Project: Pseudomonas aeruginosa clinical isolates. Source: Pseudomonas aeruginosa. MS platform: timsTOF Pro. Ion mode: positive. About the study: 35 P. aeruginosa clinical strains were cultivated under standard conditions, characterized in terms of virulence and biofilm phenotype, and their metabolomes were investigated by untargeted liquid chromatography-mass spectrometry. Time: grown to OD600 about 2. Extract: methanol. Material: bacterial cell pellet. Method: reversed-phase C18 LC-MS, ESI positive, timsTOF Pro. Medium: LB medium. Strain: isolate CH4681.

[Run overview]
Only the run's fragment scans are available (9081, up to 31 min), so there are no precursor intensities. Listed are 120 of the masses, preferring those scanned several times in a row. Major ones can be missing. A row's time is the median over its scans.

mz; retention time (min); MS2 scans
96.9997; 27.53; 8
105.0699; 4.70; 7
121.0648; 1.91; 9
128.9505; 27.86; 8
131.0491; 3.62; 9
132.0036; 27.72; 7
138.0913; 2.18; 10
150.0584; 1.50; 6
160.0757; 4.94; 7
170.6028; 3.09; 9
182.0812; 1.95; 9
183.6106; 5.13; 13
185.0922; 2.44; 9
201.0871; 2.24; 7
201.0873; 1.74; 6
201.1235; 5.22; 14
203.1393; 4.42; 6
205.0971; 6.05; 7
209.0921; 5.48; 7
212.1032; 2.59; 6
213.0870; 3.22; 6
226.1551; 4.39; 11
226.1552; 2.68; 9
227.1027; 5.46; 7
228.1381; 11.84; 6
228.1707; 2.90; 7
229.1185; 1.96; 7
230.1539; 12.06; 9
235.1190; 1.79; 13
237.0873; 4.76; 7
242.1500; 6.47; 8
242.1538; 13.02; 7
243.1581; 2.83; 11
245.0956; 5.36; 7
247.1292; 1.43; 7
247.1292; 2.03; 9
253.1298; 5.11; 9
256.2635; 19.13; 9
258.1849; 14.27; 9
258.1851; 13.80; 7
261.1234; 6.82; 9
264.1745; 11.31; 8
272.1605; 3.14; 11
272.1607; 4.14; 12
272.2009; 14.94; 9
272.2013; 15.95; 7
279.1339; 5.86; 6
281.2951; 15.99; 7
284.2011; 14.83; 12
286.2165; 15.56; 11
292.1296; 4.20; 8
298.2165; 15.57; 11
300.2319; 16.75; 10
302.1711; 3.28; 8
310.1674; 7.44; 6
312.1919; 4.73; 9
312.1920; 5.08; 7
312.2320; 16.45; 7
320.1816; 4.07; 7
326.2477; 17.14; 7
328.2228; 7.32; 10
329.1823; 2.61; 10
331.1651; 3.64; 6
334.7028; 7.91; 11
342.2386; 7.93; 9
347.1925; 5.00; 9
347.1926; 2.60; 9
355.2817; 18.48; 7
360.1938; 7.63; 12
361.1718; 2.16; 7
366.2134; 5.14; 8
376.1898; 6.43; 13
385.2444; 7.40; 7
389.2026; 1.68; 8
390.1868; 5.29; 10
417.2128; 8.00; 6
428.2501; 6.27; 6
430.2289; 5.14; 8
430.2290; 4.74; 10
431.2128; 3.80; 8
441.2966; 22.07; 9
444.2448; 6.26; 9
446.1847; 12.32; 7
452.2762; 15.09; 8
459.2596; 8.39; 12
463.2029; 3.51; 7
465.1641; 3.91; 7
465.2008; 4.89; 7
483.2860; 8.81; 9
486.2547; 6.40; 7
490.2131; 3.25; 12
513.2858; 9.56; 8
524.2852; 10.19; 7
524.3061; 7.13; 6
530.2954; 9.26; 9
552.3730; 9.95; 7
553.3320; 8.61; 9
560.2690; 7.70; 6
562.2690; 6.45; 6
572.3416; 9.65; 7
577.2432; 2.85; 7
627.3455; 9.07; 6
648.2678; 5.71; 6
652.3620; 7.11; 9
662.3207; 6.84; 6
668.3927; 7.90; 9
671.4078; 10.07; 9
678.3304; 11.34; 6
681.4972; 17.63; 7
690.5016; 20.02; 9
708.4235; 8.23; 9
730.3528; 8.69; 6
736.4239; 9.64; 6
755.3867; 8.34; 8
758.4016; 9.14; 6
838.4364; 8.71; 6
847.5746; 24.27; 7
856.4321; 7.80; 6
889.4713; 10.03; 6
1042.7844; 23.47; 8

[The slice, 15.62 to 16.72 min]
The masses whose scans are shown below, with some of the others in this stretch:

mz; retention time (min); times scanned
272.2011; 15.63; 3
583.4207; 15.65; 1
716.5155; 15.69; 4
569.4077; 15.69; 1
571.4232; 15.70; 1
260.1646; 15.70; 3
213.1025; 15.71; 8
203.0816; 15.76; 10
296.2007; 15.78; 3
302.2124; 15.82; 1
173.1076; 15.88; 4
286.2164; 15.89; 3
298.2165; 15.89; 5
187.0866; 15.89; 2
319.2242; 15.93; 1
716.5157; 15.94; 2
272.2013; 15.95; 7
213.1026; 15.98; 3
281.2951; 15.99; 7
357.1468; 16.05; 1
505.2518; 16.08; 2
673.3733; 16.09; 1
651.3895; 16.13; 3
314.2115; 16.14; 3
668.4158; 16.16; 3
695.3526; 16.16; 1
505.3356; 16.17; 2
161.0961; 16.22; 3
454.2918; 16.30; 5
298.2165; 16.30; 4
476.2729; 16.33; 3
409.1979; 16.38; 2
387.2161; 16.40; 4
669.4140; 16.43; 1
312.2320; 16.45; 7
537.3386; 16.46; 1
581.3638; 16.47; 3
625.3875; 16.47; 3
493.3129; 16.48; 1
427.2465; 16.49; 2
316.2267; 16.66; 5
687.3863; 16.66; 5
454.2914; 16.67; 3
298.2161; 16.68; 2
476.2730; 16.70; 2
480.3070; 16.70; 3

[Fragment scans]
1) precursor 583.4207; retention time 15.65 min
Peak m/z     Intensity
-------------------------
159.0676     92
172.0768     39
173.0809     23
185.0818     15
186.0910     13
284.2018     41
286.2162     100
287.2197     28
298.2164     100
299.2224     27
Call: Fragments with one fitting formula: 173.0809 C8H13O4+.

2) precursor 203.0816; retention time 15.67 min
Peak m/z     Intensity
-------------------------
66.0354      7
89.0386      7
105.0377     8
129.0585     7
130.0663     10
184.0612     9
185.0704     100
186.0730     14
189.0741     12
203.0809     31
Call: Precursor loses H2O to 185.0704. [M+H]+ of C11H10N2O2, probably Vasicinone, O=c1c2ccccc2nc2n1CCC2O. This scan alone may not settle the call.
Ranked candidates for C11H10N2O2 [M+H]+:
  Vasicinone, O=c1c2ccccc2nc2n1CCC2O (0.81)
  none of these (0.19)

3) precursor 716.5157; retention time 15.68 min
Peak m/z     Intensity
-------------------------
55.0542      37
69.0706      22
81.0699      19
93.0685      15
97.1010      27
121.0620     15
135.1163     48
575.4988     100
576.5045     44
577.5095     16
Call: Fragments with one fitting formula: 135.1163 C10H15+, 97.1010 C7H13+, 81.0699 C6H9+, 55.0542 C4H7+.

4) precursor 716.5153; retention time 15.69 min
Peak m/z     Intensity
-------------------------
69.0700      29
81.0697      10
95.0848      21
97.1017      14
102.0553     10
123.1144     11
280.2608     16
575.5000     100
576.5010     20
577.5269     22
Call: Best ion formula, uncertain: C35H74NO13+. This spectrum alone may not be enough to confirm it.

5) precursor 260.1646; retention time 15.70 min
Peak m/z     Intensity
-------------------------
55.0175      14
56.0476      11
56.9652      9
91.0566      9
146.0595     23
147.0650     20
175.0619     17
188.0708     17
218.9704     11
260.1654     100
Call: Assigned product ions: 188.0708 C11H10NO2+, 146.0595 C9H8NO+. Tentatively 2-heptyl-3-hydroxy-4(1H)-Quinolone, CCCCCCCc1nc2ccccc2c(O)c1O (C16H21NO2, [M+H]+).

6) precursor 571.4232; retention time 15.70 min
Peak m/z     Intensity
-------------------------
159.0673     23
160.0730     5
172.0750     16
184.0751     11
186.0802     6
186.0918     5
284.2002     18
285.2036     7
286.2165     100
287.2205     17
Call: Assigned product ions: 286.2165 C19H28NO+, 284.2002 C19H26NO+. Ion formula C38H55N2O2+; adduct and structure open.

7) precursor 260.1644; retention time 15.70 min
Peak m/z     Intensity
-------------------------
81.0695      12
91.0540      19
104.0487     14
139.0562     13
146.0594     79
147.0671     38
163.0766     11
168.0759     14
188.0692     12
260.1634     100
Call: Assigned product ions: 146.0594 C9H8NO+, 91.0540 C7H7+. Tentatively 2-heptyl-3-hydroxy-4(1H)-Quinolone, CCCCCCCc1nc2ccccc2c(O)c1O (C16H21NO2, [M+H]+).
Ranked candidates for C16H21NO2 [M+H]+:
  2-heptyl-3-hydroxy-4(1H)-Quinolone, CCCCCCCc1nc2ccccc2c(O)c1O (0.66)
  none of these (0.34)

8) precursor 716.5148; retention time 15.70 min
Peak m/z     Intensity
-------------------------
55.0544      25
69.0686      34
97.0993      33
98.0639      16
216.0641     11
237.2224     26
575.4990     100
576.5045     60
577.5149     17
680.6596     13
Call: Fragments with one fitting formula: 55.0544 C4H7+.

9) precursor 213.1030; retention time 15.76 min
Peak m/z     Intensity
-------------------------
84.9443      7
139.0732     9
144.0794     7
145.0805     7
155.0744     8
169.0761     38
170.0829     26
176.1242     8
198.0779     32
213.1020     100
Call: Best ion formula, uncertain: C13H13N2O+. This scan alone may not settle the call.

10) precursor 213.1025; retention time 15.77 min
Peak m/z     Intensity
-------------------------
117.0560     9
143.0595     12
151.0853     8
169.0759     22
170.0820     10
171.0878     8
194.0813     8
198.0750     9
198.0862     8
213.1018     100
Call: Fragment formulas: 169.0759 C11H9N2+, 143.0595 C9H7N2+. Ion C13H13N2O+, likely [M+H]+ of C13H12N2O; structure open.

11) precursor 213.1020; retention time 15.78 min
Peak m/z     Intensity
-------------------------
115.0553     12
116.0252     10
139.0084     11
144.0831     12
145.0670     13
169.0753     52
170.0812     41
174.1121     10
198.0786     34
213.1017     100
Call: Ion formula C13H13N2O+; adduct and structure open. This scan alone may not settle the call.

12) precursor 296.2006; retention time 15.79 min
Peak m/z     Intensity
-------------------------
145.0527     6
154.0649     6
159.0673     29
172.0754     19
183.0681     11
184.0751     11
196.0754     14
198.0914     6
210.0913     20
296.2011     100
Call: Fragment formulas: 210.0913 C14H12NO+, 196.0754 C13H10NO+, 172.0754 C11H10NO+. Precursor ion composition C20H26NO+; no structure assigned.

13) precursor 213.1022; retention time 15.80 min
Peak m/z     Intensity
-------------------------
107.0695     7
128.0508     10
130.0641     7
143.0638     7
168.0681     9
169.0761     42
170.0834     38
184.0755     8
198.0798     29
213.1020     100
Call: Ion C13H13N2O+, likely [M+H]+ of C13H12N2O; structure open. This scan alone may not settle the call.
Ranked candidates for C13H12N2O [M+H]+:
  Harmine, COc1ccc2c(c1)[nH]c1c(C)nccc12 (0.31)
  6-Methoxyharman, COc1ccc2[nH]c3c(C)nccc3c2c1 (0.07)
  none of these (0.62)

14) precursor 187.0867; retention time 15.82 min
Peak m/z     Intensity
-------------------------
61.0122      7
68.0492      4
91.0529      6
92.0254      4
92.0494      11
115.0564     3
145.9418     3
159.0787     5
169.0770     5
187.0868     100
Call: Precursor loses H2O to 169.0770. Fragment formulas: 92.0494 C6H6N+, 68.0492 C4H6N+. Ion C11H11N2O+, likely [M+H]+ of C11H10N2O; structure open.

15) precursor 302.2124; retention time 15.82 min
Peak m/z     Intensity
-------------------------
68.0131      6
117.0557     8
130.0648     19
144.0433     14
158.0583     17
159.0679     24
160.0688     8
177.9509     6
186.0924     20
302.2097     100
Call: Best ion formula, uncertain: C19H28NO2+. This scan alone may not settle the call.

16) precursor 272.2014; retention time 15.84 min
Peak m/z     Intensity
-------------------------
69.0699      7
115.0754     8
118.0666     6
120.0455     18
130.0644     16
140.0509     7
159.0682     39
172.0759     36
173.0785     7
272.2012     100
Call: Fragments: 172.0759 C11H10NO+, 130.0644 C9H8N+. Ion C18H26NO+, likely [M+H]+ of C18H25NO; structure open.

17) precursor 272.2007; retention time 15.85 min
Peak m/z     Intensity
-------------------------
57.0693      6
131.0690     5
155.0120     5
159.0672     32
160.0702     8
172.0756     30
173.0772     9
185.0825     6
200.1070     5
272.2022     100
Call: Assigned product ions: 200.1070 C13H14NO+, 172.0756 C11H10NO+, 57.0693 C4H9+. Ion C18H26NO+, likely [M+H]+ of C18H25NO; structure open. Likely class: Quinolines and derivatives.

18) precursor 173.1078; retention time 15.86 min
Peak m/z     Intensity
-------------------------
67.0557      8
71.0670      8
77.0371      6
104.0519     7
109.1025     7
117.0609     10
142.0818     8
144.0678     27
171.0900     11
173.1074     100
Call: Best ion formula, uncertain: C11H13N2+. This scan alone may not settle the call.

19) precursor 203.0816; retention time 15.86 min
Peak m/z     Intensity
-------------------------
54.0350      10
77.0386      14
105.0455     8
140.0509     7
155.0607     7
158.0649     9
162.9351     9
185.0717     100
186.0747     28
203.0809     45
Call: Precursor loses H2O to 185.0717. [M+H]+ of C11H10N2O2, probably Vasicinone, O=c1c2ccccc2nc2n1CCC2O. This scan alone may not settle the call.
Ranked candidates for C11H10N2O2 [M+H]+:
  Vasicinone, O=c1c2ccccc2nc2n1CCC2O (0.81)
  none of these (0.19)

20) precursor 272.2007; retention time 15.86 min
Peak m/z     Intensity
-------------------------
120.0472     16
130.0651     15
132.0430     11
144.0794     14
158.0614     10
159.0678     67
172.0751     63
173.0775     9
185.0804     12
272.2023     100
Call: Tentatively 2-Nonylquinolin-4(1h)-One, CCCCCCCCCc1cc(=O)c2ccccc2[nH]1 or a related isomer (C18H25NO, [M+H]+). This scan alone may not settle the call.
Ranked candidates for C18H25NO [M+H]+:
  2-Nonylquinolin-4(1h)-One, CCCCCCCCCc1cc(=O)c2ccccc2[nH]1 (0.28)
  none of these (0.72)

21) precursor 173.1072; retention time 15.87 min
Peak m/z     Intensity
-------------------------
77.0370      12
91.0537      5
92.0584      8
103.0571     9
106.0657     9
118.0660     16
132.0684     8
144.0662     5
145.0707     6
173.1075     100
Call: Fragment formulas: 118.0660 C8H8N+, 106.0657 C7H8N+, 91.0537 C7H7+. Best ion formula, uncertain: C11H13N2+.

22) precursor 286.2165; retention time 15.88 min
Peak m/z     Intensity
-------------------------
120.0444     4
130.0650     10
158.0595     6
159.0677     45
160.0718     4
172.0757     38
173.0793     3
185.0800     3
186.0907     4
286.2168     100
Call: Peaks explained: 172.0757 C11H10NO+, 130.0650 C9H8N+. Tentatively 2-Decyl-1H-quinolin-4-one, CCCCCCCCCCc1cc(=O)c2ccccc2[nH]1 or a related isomer (C19H27NO, [M+H]+). Likely class: Quinolines and derivatives.

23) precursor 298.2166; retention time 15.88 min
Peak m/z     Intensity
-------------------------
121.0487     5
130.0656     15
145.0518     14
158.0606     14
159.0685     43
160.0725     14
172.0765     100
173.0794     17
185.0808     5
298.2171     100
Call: Ion C20H28NO+, likely [M+H]+ of C20H27NO; structure open. This scan alone may not settle the call.
Ranked candidates for C20H27NO [M+H]+:
  2-[(Z)-undec-4-enyl]-1H-quinolin-4-one, CCCCCCC=CCCCc1cc(=O)c2ccccc2[nH]1 (0.29)
  2-undec-3-enyl-1H-quinolin-4-one, CCCCCCCC=CCCc1cc(=O)c2ccccc2[nH]1 (0.04)
  3-ethyl-2-[(E)-non-2-enyl]-3H-quinolin-4-one, CCCCCCC=CCC1=Nc2ccccc2C(=O)C1CC (0.03)
  none of these (0.64)

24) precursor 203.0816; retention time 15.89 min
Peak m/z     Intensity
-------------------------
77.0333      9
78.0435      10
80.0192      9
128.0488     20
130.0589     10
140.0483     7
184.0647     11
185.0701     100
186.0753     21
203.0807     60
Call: Precursor loses H2O to 185.0701, C2H5NO2 to 128.0488. Tentatively Vasicinone, O=c1c2ccccc2nc2n1CCC2O or a related isomer (C11H10N2O2, [M+H]+). This scan alone may not settle the call.
Ranked candidates for C11H10N2O2 [M+H]+:
  Vasicinone, O=c1c2ccccc2nc2n1CCC2O (0.39)
  none of these (0.61)

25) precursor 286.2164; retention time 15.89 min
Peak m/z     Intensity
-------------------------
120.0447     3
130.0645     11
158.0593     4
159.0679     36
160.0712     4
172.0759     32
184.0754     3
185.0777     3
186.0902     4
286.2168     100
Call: Peaks explained: 172.0759 C11H10NO+, 158.0593 C10H8NO+, 130.0645 C9H8N+, 120.0447 C7H6NO+. Tentatively 2-Decyl-1H-quinolin-4-one, CCCCCCCCCCc1cc(=O)c2ccccc2[nH]1 or a related isomer (C19H27NO, [M+H]+).

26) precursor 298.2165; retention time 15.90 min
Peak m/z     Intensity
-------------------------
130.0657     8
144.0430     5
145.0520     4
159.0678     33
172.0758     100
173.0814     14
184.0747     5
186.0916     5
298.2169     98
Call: Fragments: 186.0916 C12H12NO+, 184.0747 C12H10NO+, 172.0758 C11H10NO+, 130.0657 C9H8N+. Tentatively CCCCCCCCC=CCc1cc(=O)c2ccccc2[nH]1 or a related isomer (C20H27NO, [M+H]+).

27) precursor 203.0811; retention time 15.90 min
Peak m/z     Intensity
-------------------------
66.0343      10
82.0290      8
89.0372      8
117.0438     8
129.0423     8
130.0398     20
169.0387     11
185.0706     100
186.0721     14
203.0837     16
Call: Precursor loses H2O to 185.0706. Fragments: 185.0706 C11H9N2O+, 117.0438 C7H5N2+, 66.0343 C4H4N+. [M+H]+ of C11H10N2O2, probably Vasicinone, O=c1c2ccccc2nc2n1CCC2O.
Ranked candidates for C11H10N2O2 [M+H]+:
  Vasicinone, O=c1c2ccccc2nc2n1CCC2O (0.71)
  none of these (0.29)

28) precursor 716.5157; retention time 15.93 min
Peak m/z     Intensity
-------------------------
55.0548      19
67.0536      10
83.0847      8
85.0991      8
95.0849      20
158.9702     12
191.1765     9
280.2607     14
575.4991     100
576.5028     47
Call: Not annotated.

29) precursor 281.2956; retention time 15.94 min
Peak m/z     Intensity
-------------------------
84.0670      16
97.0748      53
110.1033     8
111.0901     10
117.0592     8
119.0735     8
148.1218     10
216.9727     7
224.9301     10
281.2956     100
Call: Ion formula C18H37N2+; adduct and structure open. This scan alone may not settle the call.

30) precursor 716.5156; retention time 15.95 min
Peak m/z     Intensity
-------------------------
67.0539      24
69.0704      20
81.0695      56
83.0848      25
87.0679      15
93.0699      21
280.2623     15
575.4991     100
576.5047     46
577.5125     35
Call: Fragments with one fitting formula: 93.0699 C7H9+, 81.0695 C6H9+, 69.0704 C5H9+, 67.0539 C5H7+.

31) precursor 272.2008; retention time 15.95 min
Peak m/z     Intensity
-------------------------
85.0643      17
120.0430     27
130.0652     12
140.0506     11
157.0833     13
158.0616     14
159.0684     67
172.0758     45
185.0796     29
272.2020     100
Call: Ion formula C18H26NO+; adduct and structure open. This scan alone may not settle the call.

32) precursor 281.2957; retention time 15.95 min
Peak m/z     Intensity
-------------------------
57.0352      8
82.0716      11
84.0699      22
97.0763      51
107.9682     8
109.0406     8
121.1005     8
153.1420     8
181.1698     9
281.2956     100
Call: Ion formula C18H37N2+; adduct and structure open. This scan alone may not settle the call.

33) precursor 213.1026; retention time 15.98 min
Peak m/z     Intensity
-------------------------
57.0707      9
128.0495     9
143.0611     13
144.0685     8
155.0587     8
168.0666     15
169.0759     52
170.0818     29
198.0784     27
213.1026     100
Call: Ion C13H13N2O+, likely [M+H]+ of C13H12N2O; structure open. This scan alone may not settle the call.
Ranked candidates for C13H12N2O [M+H]+:
  Harmine, COc1ccc2c(c1)[nH]c1c(C)nccc12 (0.31)
  6-Methoxyharman, COc1ccc2[nH]c3c(C)nccc3c2c1 (0.09)
  8-methoxy-1-methyl-9H-pyrido[3,4-b]indole, COc1cccc2c1[nH]c1c(C)nccc12 (0.05)
  none of these (0.55)

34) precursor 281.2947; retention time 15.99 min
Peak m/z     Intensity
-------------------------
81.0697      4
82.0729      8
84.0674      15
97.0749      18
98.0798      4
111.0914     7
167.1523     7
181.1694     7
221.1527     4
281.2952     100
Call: Ion formula C18H37N2+; adduct and structure open. This scan alone may not settle the call.

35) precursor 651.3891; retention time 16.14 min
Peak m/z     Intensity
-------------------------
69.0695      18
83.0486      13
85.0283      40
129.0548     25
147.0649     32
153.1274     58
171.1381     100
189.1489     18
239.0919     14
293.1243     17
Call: Tentative formulas, best first: C39H55O8+, score 0.75. If right, neutral C39H54O8, [M+H]+. If C39H55O8+: fragment formulas: 171.1381 C10H19O2+, 153.1274 C10H17O+.

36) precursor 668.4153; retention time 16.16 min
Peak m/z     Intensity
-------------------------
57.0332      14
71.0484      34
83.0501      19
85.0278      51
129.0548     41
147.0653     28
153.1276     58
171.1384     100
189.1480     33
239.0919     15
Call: Fragments with one fitting formula: 171.1384 C10H19O2+, 153.1276 C10H17O+, 147.0653 C6H11O4+, 129.0548 C6H9O3+, 57.0332 C3H5O+.

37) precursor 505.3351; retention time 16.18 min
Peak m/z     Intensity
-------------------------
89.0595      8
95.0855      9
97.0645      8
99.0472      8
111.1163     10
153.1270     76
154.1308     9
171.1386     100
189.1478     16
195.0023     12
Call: Fragments: 189.1478 C10H21O3+, 171.1386 C10H19O2+, 153.1270 C10H17O+. [M+H]+ of C26H48O9; probably Rha-C10-C10, CCCCCCCC(CC(=O)O)OC(=O)CC(CCCCCCC)OC1OC(C)C(O)C(O)C1O or a near isomer.

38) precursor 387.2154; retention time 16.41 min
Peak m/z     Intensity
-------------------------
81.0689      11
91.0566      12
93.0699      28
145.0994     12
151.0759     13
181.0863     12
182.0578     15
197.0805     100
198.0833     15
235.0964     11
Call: Ion formula C23H31O5+; adduct and structure open. This scan alone may not settle the call.

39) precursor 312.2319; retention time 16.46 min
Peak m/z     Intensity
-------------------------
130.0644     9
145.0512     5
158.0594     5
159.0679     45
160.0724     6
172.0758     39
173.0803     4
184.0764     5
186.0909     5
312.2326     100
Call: Peaks explained: 172.0758 C11H10NO+, 130.0644 C9H8N+. Ion C21H30NO+, likely [M+H]+ of C21H29NO; structure open.
Ranked candidates for C21H29NO [M+H]+:
  2-(3'-(2'-hexylcyclopropyl)propyl)-4-hydroxyquinoline, CCCCCCC1CC1CCCc1cc(=O)c2ccccc2[nH]1 (0.08)
  CCCCCCCCCC=CCc1cc(=O)c2ccccc2[nH]1 (in silico) (0.07)
  none of these (0.85)

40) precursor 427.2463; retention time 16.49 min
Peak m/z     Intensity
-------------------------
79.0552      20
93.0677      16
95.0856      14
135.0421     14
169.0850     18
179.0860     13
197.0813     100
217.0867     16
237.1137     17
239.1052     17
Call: Best ion formula, uncertain: C26H35O5+. This scan alone may not settle the call.
Ranked candidates:
  CC(=O)OC1CCC2(C)C(CCC3C2CCC2(C)C(c4ccc(=O)oc4)CC4OC432)C1 as [M+H]+ (0.12)
  Bufotalin, CC(=O)OC1CC2(O)C3CCC4CC(O)CCC4(C)C3CCC2(C)C1c1ccc(=O)oc1 as [M+H-H2O]+ (0.06)
  CC(=O)C1C(c2ccc(=O)oc2)C2(C)CCC3C(CCC4CC(O)CCC43C)C23OC13 as [M+H]+ (0.03)
  none of these (0.79)

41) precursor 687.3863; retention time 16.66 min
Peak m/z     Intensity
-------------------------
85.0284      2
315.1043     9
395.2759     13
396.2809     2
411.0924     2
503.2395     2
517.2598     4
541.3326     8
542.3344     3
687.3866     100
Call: Fragments with one fitting formula: 85.0284 C4H5O2+.

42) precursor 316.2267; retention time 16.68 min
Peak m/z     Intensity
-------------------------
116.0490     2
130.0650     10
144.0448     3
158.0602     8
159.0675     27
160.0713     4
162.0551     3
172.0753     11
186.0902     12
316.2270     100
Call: Assigned ions: 172.0753 C11H10NO+, 162.0551 C9H8NO2+, 158.0602 C10H8NO+, 144.0448 C9H6NO+, 130.0650 C9H8N+, 116.0490 C8H6N+. Ion C20H30NO2+, likely [M+H]+ of C20H29NO2; structure open.
Ranked candidates for C20H29NO2 [M+H]+:
  1-hydroxy-2-undecylquinolin-4-one, CCCCCCCCCCCc1cc(=O)c2ccccc2n1O (0.46)
  none of these (0.54)

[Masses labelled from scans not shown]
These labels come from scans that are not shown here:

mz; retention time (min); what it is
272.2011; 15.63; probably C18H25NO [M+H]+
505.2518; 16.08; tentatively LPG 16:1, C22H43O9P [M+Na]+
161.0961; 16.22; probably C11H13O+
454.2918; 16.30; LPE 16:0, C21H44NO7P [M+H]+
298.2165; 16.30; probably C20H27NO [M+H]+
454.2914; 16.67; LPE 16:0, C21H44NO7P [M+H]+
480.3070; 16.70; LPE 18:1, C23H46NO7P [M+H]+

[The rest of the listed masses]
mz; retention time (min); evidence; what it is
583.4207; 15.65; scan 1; unknown
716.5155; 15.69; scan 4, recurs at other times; tentatively C35H74NO13+ (perhaps background, or a peak's tail)
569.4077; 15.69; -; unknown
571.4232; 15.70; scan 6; C38H55N2O2+
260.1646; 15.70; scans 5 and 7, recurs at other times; tentatively 2-heptyl-3-hydroxy-4(1H)-Quinolone, C16H21NO2 [M+H]+ (perhaps background, or a peak's tail)
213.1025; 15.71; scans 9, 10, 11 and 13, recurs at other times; probably C13H12N2O [M+H]+ (perhaps background, or a peak's tail)
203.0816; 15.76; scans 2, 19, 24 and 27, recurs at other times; likely Vasicinone, C11H10N2O2 [M+H]+ (perhaps background, or a peak's tail)
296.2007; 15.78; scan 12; C20H26NO+
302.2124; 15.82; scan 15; tentatively C19H28NO2+
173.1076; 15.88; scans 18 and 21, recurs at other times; tentatively C11H13N2+ (perhaps background, or a peak's tail)
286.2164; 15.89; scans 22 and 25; tentatively 2-Decyl-1H-quinolin-4-one or an isomer, C19H27NO [M+H]+
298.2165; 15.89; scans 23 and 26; tentatively CCCCCCCCC=CCc1cc(=O)c2ccccc2[nH]1 or an isomer, C20H27NO [M+H]+
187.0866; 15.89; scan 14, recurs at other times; probably C11H10N2O [M+H]+ (perhaps background, or a peak's tail)
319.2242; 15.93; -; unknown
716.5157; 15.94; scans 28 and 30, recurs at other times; unknown (perhaps background, or a peak's tail)
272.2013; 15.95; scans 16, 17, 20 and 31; tentatively 2-Nonylquinolin-4(1h)-One or an isomer, C18H25NO [M+H]+
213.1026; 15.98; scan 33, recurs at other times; probably C13H12N2O [M+H]+ (perhaps background, or a peak's tail)
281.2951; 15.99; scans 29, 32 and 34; probably C18H37N2+
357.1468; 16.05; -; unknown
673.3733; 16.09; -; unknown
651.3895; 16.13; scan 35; unknown
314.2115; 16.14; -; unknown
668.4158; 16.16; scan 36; unknown
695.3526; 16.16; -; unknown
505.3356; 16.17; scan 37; likely Rha-C10-C10 or an isomer, C26H48O9 [M+H]+
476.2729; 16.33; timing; probably [M+Na]+ of the molecule that gives 454.2918 (LPE 16:0)
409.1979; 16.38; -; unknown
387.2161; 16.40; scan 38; probably C23H31O5+
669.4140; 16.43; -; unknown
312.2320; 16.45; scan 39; probably C21H29NO [M+H]+
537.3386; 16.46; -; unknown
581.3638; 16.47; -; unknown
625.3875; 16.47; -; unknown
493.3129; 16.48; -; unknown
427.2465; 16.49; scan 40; tentatively C26H35O5+
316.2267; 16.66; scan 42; probably C20H29NO2 [M+H]+
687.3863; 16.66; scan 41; unknown
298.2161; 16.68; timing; probably [M+H-H2O]+ of the molecule that gives 316.2267 (C20H29NO2)
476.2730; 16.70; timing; probably [M+Na]+ of the molecule that gives 454.2914 (LPE 16:0)

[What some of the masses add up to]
- At 16.30 min, 2 masses probably come from one molecule, LPE 16:0 (C21H44NO7P): 454.2918 [M+H]+ and 476.2729 [M+Na]+.
- At 16.66 min, 2 masses probably come from one molecule, C20H29NO2: 316.2267 [M+H]+ and 298.2161 [M+H-H2O]+.
- At 16.67 min, 2 masses probably come from one molecule, LPE 16:0 (C21H44NO7P): 454.2914 [M+H]+ and 476.2730 [M+Na]+.